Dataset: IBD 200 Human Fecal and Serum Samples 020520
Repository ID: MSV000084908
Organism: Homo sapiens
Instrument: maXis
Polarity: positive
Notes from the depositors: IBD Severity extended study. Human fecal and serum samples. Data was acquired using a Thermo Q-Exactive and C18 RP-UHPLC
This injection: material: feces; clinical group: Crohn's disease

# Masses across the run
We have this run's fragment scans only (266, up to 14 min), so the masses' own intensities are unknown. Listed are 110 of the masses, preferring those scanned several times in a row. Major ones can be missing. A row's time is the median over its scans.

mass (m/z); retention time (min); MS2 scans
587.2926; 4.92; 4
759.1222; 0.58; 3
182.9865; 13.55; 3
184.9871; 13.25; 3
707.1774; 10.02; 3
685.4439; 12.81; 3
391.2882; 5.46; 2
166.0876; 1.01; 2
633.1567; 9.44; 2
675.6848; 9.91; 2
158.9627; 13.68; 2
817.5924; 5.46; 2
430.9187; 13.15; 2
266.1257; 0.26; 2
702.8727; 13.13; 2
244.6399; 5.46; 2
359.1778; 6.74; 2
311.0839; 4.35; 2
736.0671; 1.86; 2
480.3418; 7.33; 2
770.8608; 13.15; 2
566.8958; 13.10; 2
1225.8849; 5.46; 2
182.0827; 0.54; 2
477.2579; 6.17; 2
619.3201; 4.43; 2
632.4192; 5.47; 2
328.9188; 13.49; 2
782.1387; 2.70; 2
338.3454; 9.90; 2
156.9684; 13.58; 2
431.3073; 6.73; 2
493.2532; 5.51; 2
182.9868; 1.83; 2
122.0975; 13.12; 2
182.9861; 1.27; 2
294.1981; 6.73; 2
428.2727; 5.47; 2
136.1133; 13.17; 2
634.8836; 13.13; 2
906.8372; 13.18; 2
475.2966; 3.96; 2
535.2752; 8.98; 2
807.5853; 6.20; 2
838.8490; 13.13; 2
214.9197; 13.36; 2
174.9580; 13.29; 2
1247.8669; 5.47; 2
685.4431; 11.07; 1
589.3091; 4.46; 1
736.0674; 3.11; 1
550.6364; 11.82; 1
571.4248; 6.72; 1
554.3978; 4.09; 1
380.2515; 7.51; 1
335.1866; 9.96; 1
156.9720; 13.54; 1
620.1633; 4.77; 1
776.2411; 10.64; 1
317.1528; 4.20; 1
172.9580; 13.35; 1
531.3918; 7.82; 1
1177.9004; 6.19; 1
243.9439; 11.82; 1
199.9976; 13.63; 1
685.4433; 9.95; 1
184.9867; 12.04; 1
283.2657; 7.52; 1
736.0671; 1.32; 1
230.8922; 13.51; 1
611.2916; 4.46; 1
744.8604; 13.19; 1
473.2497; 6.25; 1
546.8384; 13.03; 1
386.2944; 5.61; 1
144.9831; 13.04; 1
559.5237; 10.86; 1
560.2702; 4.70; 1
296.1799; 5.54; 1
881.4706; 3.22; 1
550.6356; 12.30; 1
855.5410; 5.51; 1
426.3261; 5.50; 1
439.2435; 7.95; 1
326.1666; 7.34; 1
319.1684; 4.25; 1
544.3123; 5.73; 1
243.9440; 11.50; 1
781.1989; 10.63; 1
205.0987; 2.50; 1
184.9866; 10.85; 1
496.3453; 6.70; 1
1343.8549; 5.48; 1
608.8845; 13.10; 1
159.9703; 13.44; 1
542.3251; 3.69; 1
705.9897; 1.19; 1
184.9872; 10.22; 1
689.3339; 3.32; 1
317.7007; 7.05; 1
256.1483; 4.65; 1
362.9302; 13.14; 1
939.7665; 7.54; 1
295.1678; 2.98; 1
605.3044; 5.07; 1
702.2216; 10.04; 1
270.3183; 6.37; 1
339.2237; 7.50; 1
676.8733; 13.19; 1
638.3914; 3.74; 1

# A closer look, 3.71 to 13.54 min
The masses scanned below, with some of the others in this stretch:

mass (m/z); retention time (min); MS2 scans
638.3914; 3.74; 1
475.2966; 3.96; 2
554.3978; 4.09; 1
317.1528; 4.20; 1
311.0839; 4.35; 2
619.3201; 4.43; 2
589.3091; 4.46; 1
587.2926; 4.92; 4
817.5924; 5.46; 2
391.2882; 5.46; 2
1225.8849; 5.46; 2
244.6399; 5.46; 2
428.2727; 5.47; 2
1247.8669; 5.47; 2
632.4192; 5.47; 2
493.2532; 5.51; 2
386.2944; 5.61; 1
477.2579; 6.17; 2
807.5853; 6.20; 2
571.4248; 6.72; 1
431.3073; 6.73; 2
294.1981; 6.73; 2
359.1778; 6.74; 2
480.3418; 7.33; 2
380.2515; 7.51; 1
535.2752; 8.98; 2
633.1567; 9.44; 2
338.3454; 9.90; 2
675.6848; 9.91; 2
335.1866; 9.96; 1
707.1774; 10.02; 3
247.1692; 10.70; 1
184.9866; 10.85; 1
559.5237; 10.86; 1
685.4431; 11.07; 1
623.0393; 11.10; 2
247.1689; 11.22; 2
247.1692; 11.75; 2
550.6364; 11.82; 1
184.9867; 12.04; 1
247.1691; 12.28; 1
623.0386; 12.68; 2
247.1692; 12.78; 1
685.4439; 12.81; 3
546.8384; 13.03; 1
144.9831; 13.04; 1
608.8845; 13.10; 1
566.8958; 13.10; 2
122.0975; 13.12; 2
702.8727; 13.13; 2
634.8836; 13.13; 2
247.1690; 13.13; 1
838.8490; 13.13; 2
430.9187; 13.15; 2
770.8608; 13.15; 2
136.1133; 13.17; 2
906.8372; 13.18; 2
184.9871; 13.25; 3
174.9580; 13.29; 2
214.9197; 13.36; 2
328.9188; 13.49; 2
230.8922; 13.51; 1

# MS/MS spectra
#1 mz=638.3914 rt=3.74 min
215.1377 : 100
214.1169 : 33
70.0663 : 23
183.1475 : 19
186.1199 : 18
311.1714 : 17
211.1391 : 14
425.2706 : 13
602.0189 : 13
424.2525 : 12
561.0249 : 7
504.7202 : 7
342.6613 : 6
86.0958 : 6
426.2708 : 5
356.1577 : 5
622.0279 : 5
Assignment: Ion C30H52N7O8+, likely [M+H]+ of C30H51N7O8; structure open. Estimated probability 0.89.
Annotated peaks: 356.1577 C14H22N5O6+; 215.1377 C10H19N2O3+; 211.1391 C6H19N4O4+; 86.0958 C5H12N+; 70.0663 C4H8N+

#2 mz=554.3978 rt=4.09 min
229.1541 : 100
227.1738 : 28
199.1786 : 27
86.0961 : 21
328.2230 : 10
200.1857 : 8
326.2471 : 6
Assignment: Ion C28H52N5O6+, likely [M+H]+ of C28H51N5O6; structure open. Estimated probability 0.84. Class: Polypeptides. This scan alone may not settle the call.
Annotated peaks: 328.2230 C16H30N3O4+; 326.2471 C17H32N3O3+; 229.1541 C11H21N2O3+; 227.1738 C12H23N2O2+; 200.1857 C9H22N5+; 86.0961 C5H12N+

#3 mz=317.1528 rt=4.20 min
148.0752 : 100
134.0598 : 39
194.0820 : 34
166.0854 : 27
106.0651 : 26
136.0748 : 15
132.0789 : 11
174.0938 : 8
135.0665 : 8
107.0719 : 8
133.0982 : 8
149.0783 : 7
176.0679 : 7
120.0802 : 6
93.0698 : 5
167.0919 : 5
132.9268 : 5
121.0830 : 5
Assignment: Ion C17H21N2O4+, likely [M+H]+ of C17H20N2O4; structure open. Estimated probability 0.83.
Annotated peaks: 194.0820 C10H12NO3+; 166.0854 C9H12NO2+; 148.0752 C9H10NO+; 136.0748 C8H10NO+; 135.0665 C5H11O4+; 134.0598 C8H8NO+; 133.0982 C5H13N2O2+; 132.0789 C9H10N+; 120.0802 C8H10N+; 107.0719 C4H11O3+; 106.0651 C7H8N+; 93.0698 C7H9+
Possible structures for C17H20N2O4 [M+H]+ (probability): Cc1c(C=O)[nH]c(Cc2[nH]c(C=O)c(C)c2CCC(=O)O)c1C (in silico) (0.13); Cc1c(C=O)[nH]c(Cc2[nH]c(C=O)c(CCC(=O)O)c2C)c1C (in silico) (0.03); not listed (0.84)

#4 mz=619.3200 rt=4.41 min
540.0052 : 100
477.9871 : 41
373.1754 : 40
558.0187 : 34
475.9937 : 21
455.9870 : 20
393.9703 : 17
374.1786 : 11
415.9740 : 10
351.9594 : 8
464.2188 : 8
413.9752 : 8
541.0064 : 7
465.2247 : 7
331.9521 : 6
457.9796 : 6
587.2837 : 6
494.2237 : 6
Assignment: Ion C34H43N4O7+, likely [M+H]+ of C34H42N4O7; structure open. Some main peaks are unassigned, so the spectrum may be mixed.

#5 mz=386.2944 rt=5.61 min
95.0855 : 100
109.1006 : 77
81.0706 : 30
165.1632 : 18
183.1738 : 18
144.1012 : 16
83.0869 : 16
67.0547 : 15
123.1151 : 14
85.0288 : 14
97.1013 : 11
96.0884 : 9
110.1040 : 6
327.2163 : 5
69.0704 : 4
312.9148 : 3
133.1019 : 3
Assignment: Ion C21H40NO5+, likely [M+H]+ of C21H39NO5; structure open. Estimated probability 0.84.
Annotated peaks: 327.2163 C18H31O5+ loss of C3H9N; 183.1738 C12H23O+; 165.1632 C12H21+; 144.1012 C7H14NO2+; 123.1151 C9H15+; 109.1006 C8H13+; 97.1013 C7H13+; 95.0855 C7H11+; 85.0288 C4H5O2+; 83.0869 C6H11+; 81.0706 C6H9+; 69.0704 C5H9+; 67.0547 C5H7+

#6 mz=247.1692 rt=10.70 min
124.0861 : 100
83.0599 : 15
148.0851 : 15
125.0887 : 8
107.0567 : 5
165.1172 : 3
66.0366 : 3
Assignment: Tentative composition C12H19N6+. Estimated probability 0.74.
Annotated peaks: 148.0851 C8H10N3+ loss of C4H9N3; 124.0861 C6H10N3+; 83.0599 C4H7N2+

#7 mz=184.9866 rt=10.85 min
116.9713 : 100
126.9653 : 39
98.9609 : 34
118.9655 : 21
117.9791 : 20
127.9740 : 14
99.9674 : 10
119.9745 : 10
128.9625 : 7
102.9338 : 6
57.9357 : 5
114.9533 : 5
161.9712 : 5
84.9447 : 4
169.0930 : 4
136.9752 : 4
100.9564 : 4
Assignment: Reads as inorganic or metal-containing ion. Estimated probability 0.80.

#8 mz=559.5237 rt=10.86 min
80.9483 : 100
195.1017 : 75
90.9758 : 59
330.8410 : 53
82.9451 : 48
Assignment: Reads as inorganic or metal-containing ion. This scan alone may not settle the call. Estimated probability 0.63.

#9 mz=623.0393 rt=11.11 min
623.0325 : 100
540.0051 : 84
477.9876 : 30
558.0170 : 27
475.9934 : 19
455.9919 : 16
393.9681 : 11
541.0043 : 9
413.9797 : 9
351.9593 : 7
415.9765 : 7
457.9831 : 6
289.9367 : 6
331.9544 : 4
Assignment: Reads as inorganic or metal-containing ion. This scan alone may not settle the call. Estimated probability 0.74.

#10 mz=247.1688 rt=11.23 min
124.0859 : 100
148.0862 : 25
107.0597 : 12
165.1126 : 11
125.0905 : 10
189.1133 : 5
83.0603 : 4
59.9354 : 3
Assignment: Tentative composition C12H19N6+. Estimated probability 0.74.
Annotated peaks: 189.1133 C10H13N4+ loss of C2H6N2; 165.1126 C8H13N4+ loss of C4H6N2; 148.0862 C8H10N3+ loss of C4H9N3; 124.0859 C6H10N3+; 107.0597 C6H7N2+

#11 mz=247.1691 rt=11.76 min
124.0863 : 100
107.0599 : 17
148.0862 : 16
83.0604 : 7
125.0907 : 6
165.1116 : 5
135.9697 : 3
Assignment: Tentative composition C12H19N6+. Estimated probability 0.74.
Annotated peaks: 165.1116 C8H13N4+ loss of C4H6N2; 148.0862 C8H10N3+ loss of C4H9N3; 124.0863 C6H10N3+; 107.0599 C6H7N2+; 83.0604 C4H7N2+

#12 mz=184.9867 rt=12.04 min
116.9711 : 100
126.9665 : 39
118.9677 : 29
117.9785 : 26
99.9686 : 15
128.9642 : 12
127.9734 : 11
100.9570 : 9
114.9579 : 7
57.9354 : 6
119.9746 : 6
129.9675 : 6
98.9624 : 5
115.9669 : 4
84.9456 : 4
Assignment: Reads as inorganic or metal-containing ion. Estimated probability 0.80.

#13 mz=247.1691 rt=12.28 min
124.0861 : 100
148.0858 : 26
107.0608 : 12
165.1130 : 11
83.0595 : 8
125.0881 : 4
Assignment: Tentative composition C12H19N6+. Estimated probability 0.74.
Annotated peaks: 165.1130 C8H13N4+ loss of C4H6N2; 148.0858 C8H10N3+ loss of C4H9N3; 124.0861 C6H10N3+; 107.0608 C6H7N2+; 83.0595 C4H7N2+

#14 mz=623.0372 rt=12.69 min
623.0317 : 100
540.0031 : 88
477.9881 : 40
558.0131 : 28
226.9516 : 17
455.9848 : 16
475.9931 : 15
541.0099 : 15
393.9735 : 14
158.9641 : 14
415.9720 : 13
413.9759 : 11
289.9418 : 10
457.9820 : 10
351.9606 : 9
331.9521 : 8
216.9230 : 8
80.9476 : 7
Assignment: Reads as inorganic or metal-containing ion. Estimated probability 0.80.

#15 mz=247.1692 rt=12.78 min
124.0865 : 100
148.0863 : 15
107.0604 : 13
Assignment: Tentative composition C12H19N6+. Estimated probability 0.74.
Annotated peaks: 148.0863 C8H10N3+ loss of C4H9N3; 124.0865 C6H10N3+; 107.0604 C6H7N2+

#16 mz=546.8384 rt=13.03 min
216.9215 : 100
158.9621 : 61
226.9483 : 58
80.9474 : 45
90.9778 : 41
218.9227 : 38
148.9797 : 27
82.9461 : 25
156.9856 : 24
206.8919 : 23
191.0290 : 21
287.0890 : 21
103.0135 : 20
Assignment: Reads as inorganic or metal-containing ion. This scan alone may not settle the call. Estimated probability 0.65.

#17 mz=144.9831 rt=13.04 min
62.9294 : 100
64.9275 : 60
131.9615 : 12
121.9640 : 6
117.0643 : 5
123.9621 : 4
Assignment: Reads as inorganic or metal-containing ion. Estimated probability 0.80.

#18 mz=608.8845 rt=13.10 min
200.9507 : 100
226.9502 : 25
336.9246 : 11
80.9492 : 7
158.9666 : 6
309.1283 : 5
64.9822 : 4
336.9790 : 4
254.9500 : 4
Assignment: Reads as inorganic or metal-containing ion. Estimated probability 0.80.

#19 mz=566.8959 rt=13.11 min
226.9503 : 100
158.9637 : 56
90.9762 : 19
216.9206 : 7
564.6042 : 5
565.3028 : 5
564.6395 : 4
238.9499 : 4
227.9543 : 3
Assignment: Reads as inorganic or metal-containing ion. Estimated probability 0.80.

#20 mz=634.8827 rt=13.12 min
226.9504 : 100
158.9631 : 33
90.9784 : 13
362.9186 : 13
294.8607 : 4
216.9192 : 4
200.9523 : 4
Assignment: Reads as inorganic or metal-containing ion. Estimated probability 0.80.

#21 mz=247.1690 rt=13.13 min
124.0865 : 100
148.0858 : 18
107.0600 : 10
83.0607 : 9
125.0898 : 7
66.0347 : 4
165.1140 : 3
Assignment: Tentative composition C12H19N6+. Estimated probability 0.74.
Annotated peaks: 148.0858 C8H10N3+ loss of C4H9N3; 124.0865 C6H10N3+; 107.0600 C6H7N2+; 83.0607 C4H7N2+; 66.0347 C4H4N+

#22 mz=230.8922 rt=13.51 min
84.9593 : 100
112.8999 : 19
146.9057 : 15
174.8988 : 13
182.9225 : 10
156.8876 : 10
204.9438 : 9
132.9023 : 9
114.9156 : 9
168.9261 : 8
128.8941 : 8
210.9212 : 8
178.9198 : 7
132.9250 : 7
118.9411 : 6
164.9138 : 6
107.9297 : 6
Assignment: Reads as inorganic or metal-containing ion. Estimated probability 0.80.

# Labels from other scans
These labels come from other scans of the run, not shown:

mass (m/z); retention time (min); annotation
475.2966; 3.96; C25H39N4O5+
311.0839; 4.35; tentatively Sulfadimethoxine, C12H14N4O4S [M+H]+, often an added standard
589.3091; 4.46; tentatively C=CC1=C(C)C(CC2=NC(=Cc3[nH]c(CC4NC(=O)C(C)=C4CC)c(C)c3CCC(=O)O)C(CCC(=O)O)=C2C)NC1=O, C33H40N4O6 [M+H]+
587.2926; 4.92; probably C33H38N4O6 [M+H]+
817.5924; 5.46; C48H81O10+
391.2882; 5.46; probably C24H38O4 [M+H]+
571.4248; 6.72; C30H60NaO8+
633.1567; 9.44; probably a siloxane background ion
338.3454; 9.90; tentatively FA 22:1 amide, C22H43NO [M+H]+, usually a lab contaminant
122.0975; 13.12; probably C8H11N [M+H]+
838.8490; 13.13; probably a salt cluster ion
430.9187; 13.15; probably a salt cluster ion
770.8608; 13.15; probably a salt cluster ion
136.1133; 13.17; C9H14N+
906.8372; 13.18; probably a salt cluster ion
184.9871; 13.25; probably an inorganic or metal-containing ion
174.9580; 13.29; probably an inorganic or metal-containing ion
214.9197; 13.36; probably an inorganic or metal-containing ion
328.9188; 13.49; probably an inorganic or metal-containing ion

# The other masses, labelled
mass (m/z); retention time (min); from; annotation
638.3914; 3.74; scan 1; probably C30H51N7O8 [M+H]+
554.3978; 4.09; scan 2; probably C28H51N5O6 [M+H]+
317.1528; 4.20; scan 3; probably C17H20N2O4 [M+H]+
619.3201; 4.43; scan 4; probably C34H42N4O7 [M+H]+ (the spectrum may be mixed)
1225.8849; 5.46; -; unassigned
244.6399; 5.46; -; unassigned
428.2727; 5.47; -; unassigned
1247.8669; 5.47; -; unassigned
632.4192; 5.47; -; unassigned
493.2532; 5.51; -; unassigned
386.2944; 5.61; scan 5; probably C21H39NO5 [M+H]+
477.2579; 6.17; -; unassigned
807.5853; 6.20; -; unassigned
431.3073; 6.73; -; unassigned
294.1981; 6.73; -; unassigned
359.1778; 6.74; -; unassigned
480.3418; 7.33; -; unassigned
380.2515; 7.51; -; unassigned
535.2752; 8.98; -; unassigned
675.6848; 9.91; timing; probably [2M+H]+ of the molecule that gives 338.3454 (tentatively FA 22:1 amide), usually a lab contaminant
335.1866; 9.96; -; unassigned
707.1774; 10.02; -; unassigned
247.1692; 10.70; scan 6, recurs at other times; tentatively C12H19N6+ (perhaps background, or a peak's tail)
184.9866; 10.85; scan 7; probably an inorganic or metal-containing ion
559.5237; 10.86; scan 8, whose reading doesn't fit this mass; unassigned
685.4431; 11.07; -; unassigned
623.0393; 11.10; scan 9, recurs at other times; probably an inorganic or metal-containing ion (perhaps background, or a peak's tail)
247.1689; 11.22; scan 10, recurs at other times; tentatively C12H19N6+ (perhaps background, or a peak's tail)
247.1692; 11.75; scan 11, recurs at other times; tentatively C12H19N6+ (perhaps background, or a peak's tail)
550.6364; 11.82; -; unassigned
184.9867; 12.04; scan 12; probably an inorganic or metal-containing ion
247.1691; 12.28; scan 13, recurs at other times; tentatively C12H19N6+ (perhaps background, or a peak's tail)
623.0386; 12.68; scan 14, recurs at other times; probably an inorganic or metal-containing ion (perhaps background, or a peak's tail)
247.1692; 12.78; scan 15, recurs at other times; tentatively C12H19N6+ (perhaps background, or a peak's tail)
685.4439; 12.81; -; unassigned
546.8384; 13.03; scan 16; probably an inorganic or metal-containing ion
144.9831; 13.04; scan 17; probably an inorganic or metal-containing ion
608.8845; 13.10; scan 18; probably an inorganic or metal-containing ion
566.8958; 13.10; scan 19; probably an inorganic or metal-containing ion
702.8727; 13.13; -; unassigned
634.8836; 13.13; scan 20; probably an inorganic or metal-containing ion
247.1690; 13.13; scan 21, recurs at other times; tentatively C12H19N6+ (perhaps background, or a peak's tail)
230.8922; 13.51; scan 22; probably an inorganic or metal-containing ion

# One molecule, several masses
- At 9.90 min, 2 masses probably come from one molecule, tentatively FA 22:1 amide (C22H43NO), usually a lab contaminant: 338.3454 [M+H]+ and 675.6848 [2M+H]+.